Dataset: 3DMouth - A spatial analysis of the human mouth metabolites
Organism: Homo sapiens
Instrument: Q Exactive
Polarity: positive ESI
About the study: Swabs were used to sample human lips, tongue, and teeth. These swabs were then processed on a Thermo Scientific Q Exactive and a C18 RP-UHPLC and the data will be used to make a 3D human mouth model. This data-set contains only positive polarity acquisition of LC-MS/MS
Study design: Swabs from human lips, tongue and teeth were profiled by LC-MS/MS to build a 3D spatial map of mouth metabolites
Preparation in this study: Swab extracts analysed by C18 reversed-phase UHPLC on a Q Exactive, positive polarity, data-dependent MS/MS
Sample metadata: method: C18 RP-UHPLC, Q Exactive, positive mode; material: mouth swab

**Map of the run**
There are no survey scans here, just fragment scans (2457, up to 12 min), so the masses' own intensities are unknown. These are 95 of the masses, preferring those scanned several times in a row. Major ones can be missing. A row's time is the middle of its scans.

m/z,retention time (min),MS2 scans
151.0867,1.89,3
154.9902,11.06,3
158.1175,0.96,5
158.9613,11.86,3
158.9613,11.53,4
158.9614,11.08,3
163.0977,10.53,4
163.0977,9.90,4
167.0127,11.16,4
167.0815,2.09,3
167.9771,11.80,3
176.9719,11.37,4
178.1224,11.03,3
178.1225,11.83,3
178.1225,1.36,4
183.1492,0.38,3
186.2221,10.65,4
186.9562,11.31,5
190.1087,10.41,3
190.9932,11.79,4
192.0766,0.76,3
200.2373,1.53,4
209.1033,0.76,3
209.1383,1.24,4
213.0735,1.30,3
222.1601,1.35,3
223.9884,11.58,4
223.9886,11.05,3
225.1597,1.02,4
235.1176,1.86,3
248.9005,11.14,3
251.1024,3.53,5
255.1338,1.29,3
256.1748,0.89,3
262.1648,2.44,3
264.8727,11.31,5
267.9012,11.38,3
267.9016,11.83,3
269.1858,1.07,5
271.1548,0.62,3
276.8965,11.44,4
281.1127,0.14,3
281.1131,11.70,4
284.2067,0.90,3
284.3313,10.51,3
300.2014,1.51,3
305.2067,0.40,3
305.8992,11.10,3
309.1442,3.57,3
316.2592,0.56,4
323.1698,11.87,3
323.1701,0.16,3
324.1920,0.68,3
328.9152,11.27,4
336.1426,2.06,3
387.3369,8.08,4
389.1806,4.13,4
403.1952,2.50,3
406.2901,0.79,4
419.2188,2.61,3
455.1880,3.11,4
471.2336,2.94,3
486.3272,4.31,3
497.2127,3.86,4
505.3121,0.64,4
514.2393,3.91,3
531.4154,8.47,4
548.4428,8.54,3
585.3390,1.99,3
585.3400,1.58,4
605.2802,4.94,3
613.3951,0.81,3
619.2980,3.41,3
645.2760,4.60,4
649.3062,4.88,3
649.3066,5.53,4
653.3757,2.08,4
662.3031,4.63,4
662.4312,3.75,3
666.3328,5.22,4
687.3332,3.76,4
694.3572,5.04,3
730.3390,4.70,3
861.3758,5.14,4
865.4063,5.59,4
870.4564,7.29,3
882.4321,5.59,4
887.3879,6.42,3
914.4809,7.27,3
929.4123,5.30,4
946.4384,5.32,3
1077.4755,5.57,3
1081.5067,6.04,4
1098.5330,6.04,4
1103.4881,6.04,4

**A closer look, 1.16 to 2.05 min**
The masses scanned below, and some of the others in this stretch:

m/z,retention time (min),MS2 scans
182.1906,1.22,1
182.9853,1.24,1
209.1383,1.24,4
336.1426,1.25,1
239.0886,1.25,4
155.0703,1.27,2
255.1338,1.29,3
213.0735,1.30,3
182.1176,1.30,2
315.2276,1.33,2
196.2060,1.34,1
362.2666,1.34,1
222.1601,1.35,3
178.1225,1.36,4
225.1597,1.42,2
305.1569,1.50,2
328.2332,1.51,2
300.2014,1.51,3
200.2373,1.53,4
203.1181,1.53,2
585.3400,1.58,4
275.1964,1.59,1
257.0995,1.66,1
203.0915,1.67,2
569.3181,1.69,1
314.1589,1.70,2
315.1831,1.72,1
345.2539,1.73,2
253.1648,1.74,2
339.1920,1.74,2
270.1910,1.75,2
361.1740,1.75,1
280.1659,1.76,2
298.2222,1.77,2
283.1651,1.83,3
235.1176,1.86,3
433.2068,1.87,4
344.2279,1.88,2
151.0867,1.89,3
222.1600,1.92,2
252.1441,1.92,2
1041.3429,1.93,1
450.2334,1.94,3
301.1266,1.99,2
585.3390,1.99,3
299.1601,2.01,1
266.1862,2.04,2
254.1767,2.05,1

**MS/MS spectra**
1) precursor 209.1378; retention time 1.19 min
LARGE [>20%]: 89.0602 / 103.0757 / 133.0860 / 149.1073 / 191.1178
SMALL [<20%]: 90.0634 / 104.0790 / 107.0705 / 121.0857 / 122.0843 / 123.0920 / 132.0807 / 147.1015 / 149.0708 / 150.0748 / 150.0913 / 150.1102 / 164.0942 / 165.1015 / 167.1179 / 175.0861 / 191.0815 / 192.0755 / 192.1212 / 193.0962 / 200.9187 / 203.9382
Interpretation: [M+H]+ of C9H20O5, probably COCCOCCOCCOCCO. Likely class: Organooxygen compounds.
Possible structures for C9H20O5 [M+H]+ (probability): COCCOCCOCCOCCO (74%) | not listed (26%)
Fragment ions: 147.1015: C7H15O3+ | 133.0860: C6H13O3+ | 103.0757: C5H11O2+ | 89.0602: C4H9O2+

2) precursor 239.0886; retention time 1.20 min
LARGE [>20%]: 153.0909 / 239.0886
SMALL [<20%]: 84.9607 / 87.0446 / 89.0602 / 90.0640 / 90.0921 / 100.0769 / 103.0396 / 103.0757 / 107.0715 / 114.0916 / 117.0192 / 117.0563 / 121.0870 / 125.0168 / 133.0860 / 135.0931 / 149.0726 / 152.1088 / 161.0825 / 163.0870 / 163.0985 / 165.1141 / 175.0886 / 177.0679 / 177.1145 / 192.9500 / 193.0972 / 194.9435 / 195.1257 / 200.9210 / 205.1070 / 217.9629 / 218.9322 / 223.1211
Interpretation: [M+Na]+ of C10H16O5, probably Lactone G (AA-DEG), O=C1CCCCC(=O)OCCOCCO1. This ion alone may not settle the call.
Fragment ions: 239.0886: precursor | 153.0909: C9H13O2+ | 133.0860: C6H13O3+ | 117.0563: C5H9O3+ | 107.0715: C4H11O3+ | 103.0757: C5H11O2+ | 103.0396: C4H7O3+ | 89.0602: C4H9O2+ | 87.0446: C4H7O2+

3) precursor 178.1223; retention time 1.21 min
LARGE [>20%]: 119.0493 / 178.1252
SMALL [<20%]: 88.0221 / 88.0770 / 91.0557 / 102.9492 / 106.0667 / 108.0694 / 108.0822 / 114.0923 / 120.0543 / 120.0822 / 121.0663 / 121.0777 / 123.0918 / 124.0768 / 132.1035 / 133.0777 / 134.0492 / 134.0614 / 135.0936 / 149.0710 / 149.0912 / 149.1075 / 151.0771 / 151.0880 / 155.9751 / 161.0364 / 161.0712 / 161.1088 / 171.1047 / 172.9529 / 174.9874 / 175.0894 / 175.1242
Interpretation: Precursor loses C3H9N to 119.0493. No confident formula. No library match.

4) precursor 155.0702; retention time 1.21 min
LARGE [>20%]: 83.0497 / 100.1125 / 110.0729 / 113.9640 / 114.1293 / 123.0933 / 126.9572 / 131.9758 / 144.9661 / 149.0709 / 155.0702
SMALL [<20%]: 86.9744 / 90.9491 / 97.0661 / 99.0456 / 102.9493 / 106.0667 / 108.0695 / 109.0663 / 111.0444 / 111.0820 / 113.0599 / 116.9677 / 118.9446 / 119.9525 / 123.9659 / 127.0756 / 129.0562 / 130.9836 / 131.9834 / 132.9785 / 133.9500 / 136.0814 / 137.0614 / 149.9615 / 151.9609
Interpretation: Best ion formula, uncertain: C8H11O3+. May be an in-source fragment. Some main peaks are unassigned, so the spectrum may be mixed.

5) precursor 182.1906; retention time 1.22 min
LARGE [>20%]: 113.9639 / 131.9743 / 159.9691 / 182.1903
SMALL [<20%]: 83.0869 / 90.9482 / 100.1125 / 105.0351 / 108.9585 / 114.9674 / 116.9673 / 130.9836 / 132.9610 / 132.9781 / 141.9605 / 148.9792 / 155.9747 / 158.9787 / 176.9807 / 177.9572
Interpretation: Ion formula C12H24N+; adduct and structure open. Some main peaks are unassigned, so the spectrum may be mixed.

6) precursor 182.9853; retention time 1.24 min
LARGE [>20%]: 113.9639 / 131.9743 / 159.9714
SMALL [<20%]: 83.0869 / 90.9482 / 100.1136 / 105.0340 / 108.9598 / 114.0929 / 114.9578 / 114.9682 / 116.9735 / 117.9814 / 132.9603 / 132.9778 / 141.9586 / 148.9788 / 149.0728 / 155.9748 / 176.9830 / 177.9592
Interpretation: Reads as inorganic or metal-containing ion.

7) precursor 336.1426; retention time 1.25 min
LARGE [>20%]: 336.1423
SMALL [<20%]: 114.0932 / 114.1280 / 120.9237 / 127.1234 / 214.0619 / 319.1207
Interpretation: Ion formula C16H19N5NaO2+; adduct and structure open. A better scan would help confirm this.

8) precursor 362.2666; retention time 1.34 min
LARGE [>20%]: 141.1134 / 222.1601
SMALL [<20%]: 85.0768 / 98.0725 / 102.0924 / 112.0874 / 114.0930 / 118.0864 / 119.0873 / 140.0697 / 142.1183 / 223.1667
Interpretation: By mass alone: 118.0864 C5H12NO2+, 114.0930 C6H12NO+. No confident formula. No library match.

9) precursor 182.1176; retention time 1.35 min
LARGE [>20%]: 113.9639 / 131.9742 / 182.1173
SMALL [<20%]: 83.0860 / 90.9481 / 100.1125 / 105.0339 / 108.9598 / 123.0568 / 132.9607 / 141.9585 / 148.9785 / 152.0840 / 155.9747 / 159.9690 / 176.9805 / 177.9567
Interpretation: Best ion formula, uncertain: C10H16NO2+. This spectrum alone may not be enough to confirm it.

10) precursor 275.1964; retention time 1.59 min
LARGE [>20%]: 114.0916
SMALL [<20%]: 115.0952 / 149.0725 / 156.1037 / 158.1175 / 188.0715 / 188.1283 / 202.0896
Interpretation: Best ion formula, uncertain: C13H27N2O4+.
Fragment ions: 188.1283: C9H18NO3+ | 158.1175: C8H16NO2+ | 114.0916: C6H12NO+

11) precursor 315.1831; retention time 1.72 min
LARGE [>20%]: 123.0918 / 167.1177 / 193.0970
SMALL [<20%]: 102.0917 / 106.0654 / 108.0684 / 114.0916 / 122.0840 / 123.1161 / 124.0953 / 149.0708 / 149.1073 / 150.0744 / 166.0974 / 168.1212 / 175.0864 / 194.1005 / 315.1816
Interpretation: Ranked ion formulas (unconfirmed): C17H23N4O2+ 0.12. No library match.

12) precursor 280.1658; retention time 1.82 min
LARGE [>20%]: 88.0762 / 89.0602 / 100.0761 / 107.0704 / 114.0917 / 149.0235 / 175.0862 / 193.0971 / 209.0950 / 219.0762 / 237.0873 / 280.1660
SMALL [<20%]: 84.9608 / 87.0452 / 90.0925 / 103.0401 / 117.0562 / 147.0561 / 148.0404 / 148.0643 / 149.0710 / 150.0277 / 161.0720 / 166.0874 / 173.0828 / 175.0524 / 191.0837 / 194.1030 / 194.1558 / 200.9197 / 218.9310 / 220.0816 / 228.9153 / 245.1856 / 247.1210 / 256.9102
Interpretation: Best ion formula, uncertain: C14H22N3O3+.
Fragment ions: 280.1660: precursor | 193.0971: C10H13N2O2+ | 191.0837: C10H11N2O2+ | 175.0862: C10H11N2O+ | 149.0710: C8H9N2O+ | 149.0235: C8H5O3+ | 148.0404: C8H6NO2+ | 147.0561: C8H7N2O+ | 117.0562: C5H9O3+ | 114.0917: C6H12NO+ | 107.0704: C4H11O3+ | 103.0401: C4H7O3+ | 100.0761: C5H10NO+ | 88.0762: C4H10NO+ | 87.0452: C4H7O2+

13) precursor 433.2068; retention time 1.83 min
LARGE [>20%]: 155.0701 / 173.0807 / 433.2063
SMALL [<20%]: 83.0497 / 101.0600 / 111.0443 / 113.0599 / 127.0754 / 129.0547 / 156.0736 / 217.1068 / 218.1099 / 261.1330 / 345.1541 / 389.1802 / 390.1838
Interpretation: Tentatively 1,4,7,14,17,20-hexaoxacyclohexacosane-8,13,21,26-tetrone, O=C1CCCCC(=O)OCCOCCOC(=O)CCCCC(=O)OCCOCCO1 (C20H32O10, [M+H]+). Likely class: Carboxylic acids and derivatives.
Possible structures for C20H32O10 [M+H]+ (probability): 1,4,7,14,17,20-hexaoxacyclohexacosane-8,13,21,26-tetrone, O=C1CCCCC(=O)OCCOCCOC(=O)CCCCC(=O)OCCOCCO1 (67%) | not listed (33%)
Fragment ions: 433.2063: precursor | 389.1802: C18H29O9+ | 217.1068: C10H17O5+ | 173.0807: C8H13O4+ | 129.0547: C6H9O3+ | 127.0754: C7H11O2+ | 111.0443: C6H7O2+ | 83.0497: C5H7O+

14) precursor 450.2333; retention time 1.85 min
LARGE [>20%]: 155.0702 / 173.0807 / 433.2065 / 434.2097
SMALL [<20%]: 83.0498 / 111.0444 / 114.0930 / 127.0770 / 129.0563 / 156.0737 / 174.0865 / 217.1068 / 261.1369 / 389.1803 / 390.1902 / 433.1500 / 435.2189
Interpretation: [M+NH4]+ of C20H32O10, probably 1,4,7,14,17,20-hexaoxacyclohexacosane-8,13,21,26-tetrone, O=C1CCCCC(=O)OCCOCCOC(=O)CCCCC(=O)OCCOCCO1. Likely class: Carboxylic acids and derivatives.
Possible structures for C20H32O10 [M+NH4]+ (probability): 1,4,7,14,17,20-hexaoxacyclohexacosane-8,13,21,26-tetrone, O=C1CCCCC(=O)OCCOCCOC(=O)CCCCC(=O)OCCOCCO1 (74%) | not listed (26%)
Fragment ions: 433.2065: C20H33O10+ | 389.1803: C18H29O9+ | 217.1068: C10H17O5+ | 173.0807: C8H13O4+ | 111.0444: C6H7O2+ | 83.0498: C5H7O+

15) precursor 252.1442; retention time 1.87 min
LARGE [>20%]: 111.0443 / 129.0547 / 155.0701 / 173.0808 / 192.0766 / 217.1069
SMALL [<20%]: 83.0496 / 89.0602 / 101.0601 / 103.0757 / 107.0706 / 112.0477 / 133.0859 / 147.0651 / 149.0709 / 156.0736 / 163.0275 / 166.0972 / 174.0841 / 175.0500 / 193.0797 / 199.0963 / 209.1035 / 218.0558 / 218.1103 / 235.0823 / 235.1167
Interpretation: [M+NH4]+ of C10H18O6; a weak lead is 6-[2-(2-hydroxyethoxy)ethoxy]-6-oxohexanoic acid, O=C(O)CCCCC(=O)OCCOCCO or something close to it.
Possible structures for C10H18O6 [M+NH4]+ (probability): 6-[2-(2-hydroxyethoxy)ethoxy]-6-oxohexanoic acid, O=C(O)CCCCC(=O)OCCOCCO (41%) | bis(2-hydroxyethyl) hexanedioate, O=C(CCCCC(=O)OCCO)OCCO (22%) | bis(2-hydroxyethyl) 3-methylpentanedioate, CC(CC(=O)OCCO)CC(=O)OCCO (4%) | not listed (33%)
Fragment ions: 217.1069: C10H17O5+ | 199.0963: C10H15O4+ | 173.0808: C8H13O4+ | 147.0651: C6H11O4+ | 129.0547: C6H9O3+ | 111.0443: C6H7O2+ | 107.0706: C4H11O3+ | 103.0757: C5H11O2+ | 101.0601: C5H9O2+ | 89.0602: C4H9O2+ | 83.0496: C5H7O+

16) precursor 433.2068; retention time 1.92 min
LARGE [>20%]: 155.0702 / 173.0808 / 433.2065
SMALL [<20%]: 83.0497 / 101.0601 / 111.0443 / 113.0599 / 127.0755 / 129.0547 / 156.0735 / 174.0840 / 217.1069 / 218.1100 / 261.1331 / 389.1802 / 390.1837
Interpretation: Tentatively 1,4,7,14,17,20-hexaoxacyclohexacosane-8,13,21,26-tetrone, O=C1CCCCC(=O)OCCOCCOC(=O)CCCCC(=O)OCCOCCO1 (C20H32O10, [M+H]+). Likely class: Carboxylic acids and derivatives.
Possible structures for C20H32O10 [M+H]+ (probability): 1,4,7,14,17,20-hexaoxacyclohexacosane-8,13,21,26-tetrone, O=C1CCCCC(=O)OCCOCCOC(=O)CCCCC(=O)OCCOCCO1 (67%) | not listed (33%)
Fragment ions: 433.2065: precursor | 389.1802: C18H29O9+ | 217.1069: C10H17O5+ | 173.0808: C8H13O4+ | 129.0547: C6H9O3+ | 127.0755: C7H11O2+ | 111.0443: C6H7O2+ | 83.0497: C5H7O+

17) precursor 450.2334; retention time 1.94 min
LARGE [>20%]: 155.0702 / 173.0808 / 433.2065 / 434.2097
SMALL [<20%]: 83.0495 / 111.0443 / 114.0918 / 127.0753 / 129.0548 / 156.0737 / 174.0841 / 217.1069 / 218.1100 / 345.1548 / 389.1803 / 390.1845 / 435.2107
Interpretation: [M+NH4]+ of C20H32O10, probably 1,4,7,14,17,20-hexaoxacyclohexacosane-8,13,21,26-tetrone, O=C1CCCCC(=O)OCCOCCOC(=O)CCCCC(=O)OCCOCCO1. Likely class: Carboxylic acids and derivatives.
Possible structures for C20H32O10 [M+NH4]+ (probability): 1,4,7,14,17,20-hexaoxacyclohexacosane-8,13,21,26-tetrone, O=C1CCCCC(=O)OCCOCCOC(=O)CCCCC(=O)OCCOCCO1 (74%) | not listed (26%)
Fragment ions: 433.2065: C20H33O10+ | 389.1803: C18H29O9+ | 217.1069: C10H17O5+ | 173.0808: C8H13O4+ | 111.0443: C6H7O2+

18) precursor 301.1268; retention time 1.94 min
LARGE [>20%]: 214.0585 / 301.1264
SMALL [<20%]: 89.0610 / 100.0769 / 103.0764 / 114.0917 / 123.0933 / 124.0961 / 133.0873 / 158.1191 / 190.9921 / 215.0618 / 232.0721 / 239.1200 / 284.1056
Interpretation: Ion C13H18N4NaO3+, likely [M+Na]+ of C13H18N4O3; structure open. This ion alone may not settle the call.
Fragment ions: 301.1264: precursor | 214.0585: C9H9N3NaO2+ | 123.0933: C7H11N2+ | 114.0917: C6H12NO+

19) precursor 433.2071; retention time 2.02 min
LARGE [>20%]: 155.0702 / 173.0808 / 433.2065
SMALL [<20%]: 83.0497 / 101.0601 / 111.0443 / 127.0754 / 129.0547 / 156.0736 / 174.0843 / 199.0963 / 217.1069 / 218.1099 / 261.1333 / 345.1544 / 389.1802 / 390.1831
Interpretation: Tentatively 1,4,7,14,17,20-hexaoxacyclohexacosane-8,13,21,26-tetrone, O=C1CCCCC(=O)OCCOCCOC(=O)CCCCC(=O)OCCOCCO1 (C20H32O10, [M+H]+).
Possible structures for C20H32O10 [M+H]+ (probability): 1,4,7,14,17,20-hexaoxacyclohexacosane-8,13,21,26-tetrone, O=C1CCCCC(=O)OCCOCCOC(=O)CCCCC(=O)OCCOCCO1 (67%) | not listed (33%)
Fragment ions: 433.2065: precursor | 389.1802: C18H29O9+ | 217.1069: C10H17O5+ | 173.0808: C8H13O4+ | 129.0547: C6H9O3+ | 127.0754: C7H11O2+ | 111.0443: C6H7O2+ | 83.0497: C5H7O+

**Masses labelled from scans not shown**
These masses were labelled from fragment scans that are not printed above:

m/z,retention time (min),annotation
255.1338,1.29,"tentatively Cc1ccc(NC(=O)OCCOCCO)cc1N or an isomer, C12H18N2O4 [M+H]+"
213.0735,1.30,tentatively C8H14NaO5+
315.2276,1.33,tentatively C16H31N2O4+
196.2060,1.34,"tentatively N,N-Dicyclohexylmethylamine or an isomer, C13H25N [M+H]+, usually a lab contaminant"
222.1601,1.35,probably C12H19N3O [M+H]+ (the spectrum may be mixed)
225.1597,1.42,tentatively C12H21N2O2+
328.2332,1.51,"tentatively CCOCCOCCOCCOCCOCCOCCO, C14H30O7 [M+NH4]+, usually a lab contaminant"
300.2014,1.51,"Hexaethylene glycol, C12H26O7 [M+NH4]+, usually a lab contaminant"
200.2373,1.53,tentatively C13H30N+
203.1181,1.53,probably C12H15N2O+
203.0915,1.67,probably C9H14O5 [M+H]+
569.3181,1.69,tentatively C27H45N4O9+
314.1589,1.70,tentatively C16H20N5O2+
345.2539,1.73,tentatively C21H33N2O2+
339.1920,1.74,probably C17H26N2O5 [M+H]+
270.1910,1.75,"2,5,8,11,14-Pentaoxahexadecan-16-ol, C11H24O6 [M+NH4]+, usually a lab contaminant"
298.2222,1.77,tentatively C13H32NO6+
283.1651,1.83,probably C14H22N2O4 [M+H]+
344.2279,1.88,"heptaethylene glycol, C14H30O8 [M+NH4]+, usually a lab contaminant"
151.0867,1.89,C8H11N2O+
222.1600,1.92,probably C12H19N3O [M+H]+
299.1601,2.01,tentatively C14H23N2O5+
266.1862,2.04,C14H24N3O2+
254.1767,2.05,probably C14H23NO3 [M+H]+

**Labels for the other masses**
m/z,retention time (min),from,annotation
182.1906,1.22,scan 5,probably C12H24N+ (the spectrum may be mixed)
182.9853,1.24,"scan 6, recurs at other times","probably an inorganic or metal-containing ion (perhaps background, or a peak's tail)"
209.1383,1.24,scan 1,"likely COCCOCCOCCOCCO, C9H20O5 [M+H]+, usually a lab contaminant"
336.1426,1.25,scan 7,probably C16H19N5NaO2+
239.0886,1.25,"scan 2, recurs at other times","likely Lactone G (AA-DEG), C10H16O5 [M+Na]+, usually a lab contaminant (perhaps background, or a peak's tail)"
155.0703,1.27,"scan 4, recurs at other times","tentatively C8H11O3+ (the spectrum may be mixed) (perhaps background, or a peak's tail)"
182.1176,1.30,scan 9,tentatively C10H16NO2+
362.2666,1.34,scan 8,unassigned
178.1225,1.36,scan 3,unassigned
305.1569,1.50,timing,"probably [M+Na]+ of the molecule that gives 300.2014 (Hexaethylene glycol), usually a lab contaminant"
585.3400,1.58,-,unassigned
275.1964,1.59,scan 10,tentatively C13H27N2O4+
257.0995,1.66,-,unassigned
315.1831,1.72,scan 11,unassigned
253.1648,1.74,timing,"probably [M+H]+ of the molecule that gives 270.1910 (2,5,8,11,14-Pentaoxahexadecan-16-ol), usually a lab contaminant"
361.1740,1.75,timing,probably [M+Na]+ of the molecule that gives 339.1920 (C17H26N2O5)
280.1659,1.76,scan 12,tentatively C14H22N3O3+
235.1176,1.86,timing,"probably [M+H]+ of the molecule that gives 252.1441 (C10H18O6), usually a lab contaminant"
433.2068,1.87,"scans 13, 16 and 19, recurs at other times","tentatively 1,4,7,14,17,20-hexaoxacyclohexacosane-8,13,21,26-tetrone, C20H32O10 [M+H]+, usually a lab contaminant (perhaps background, or a peak's tail)"
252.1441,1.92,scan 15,"tentatively 6-[2-(2-hydroxyethoxy)ethoxy]-6-oxohexanoic acid or an isomer, C10H18O6 [M+NH4]+, usually a lab contaminant"
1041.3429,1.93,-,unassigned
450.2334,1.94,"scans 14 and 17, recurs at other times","likely 1,4,7,14,17,20-hexaoxacyclohexacosane-8,13,21,26-tetrone, C20H32O10 [M+NH4]+, usually a lab contaminant (perhaps background, or a peak's tail)"
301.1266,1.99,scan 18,probably C13H18N4O3 [M+Na]+
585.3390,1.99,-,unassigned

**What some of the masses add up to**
- At 1.51 min, 2 masses probably come from one molecule, Hexaethylene glycol (C12H26O7), usually a lab contaminant: 300.2014 [M+NH4]+ and 305.1569 [M+Na]+.
- At 1.74 min, 2 masses probably come from one molecule, C17H26N2O5: 339.1920 [M+H]+ and 361.1740 [M+Na]+.
- At 1.75 min, 2 masses probably come from one molecule, 2,5,8,11,14-Pentaoxahexadecan-16-ol (C11H24O6), usually a lab contaminant: 270.1910 [M+NH4]+ and 253.1648 [M+H]+.
- At 1.92 min, 2 masses probably come from one molecule, tentatively 6-[2-(2-hydroxyethoxy)ethoxy]-6-oxohexanoic acid or an isomer (C10H18O6), usually a lab contaminant: 252.1441 [M+NH4]+ and 235.1176 [M+H]+.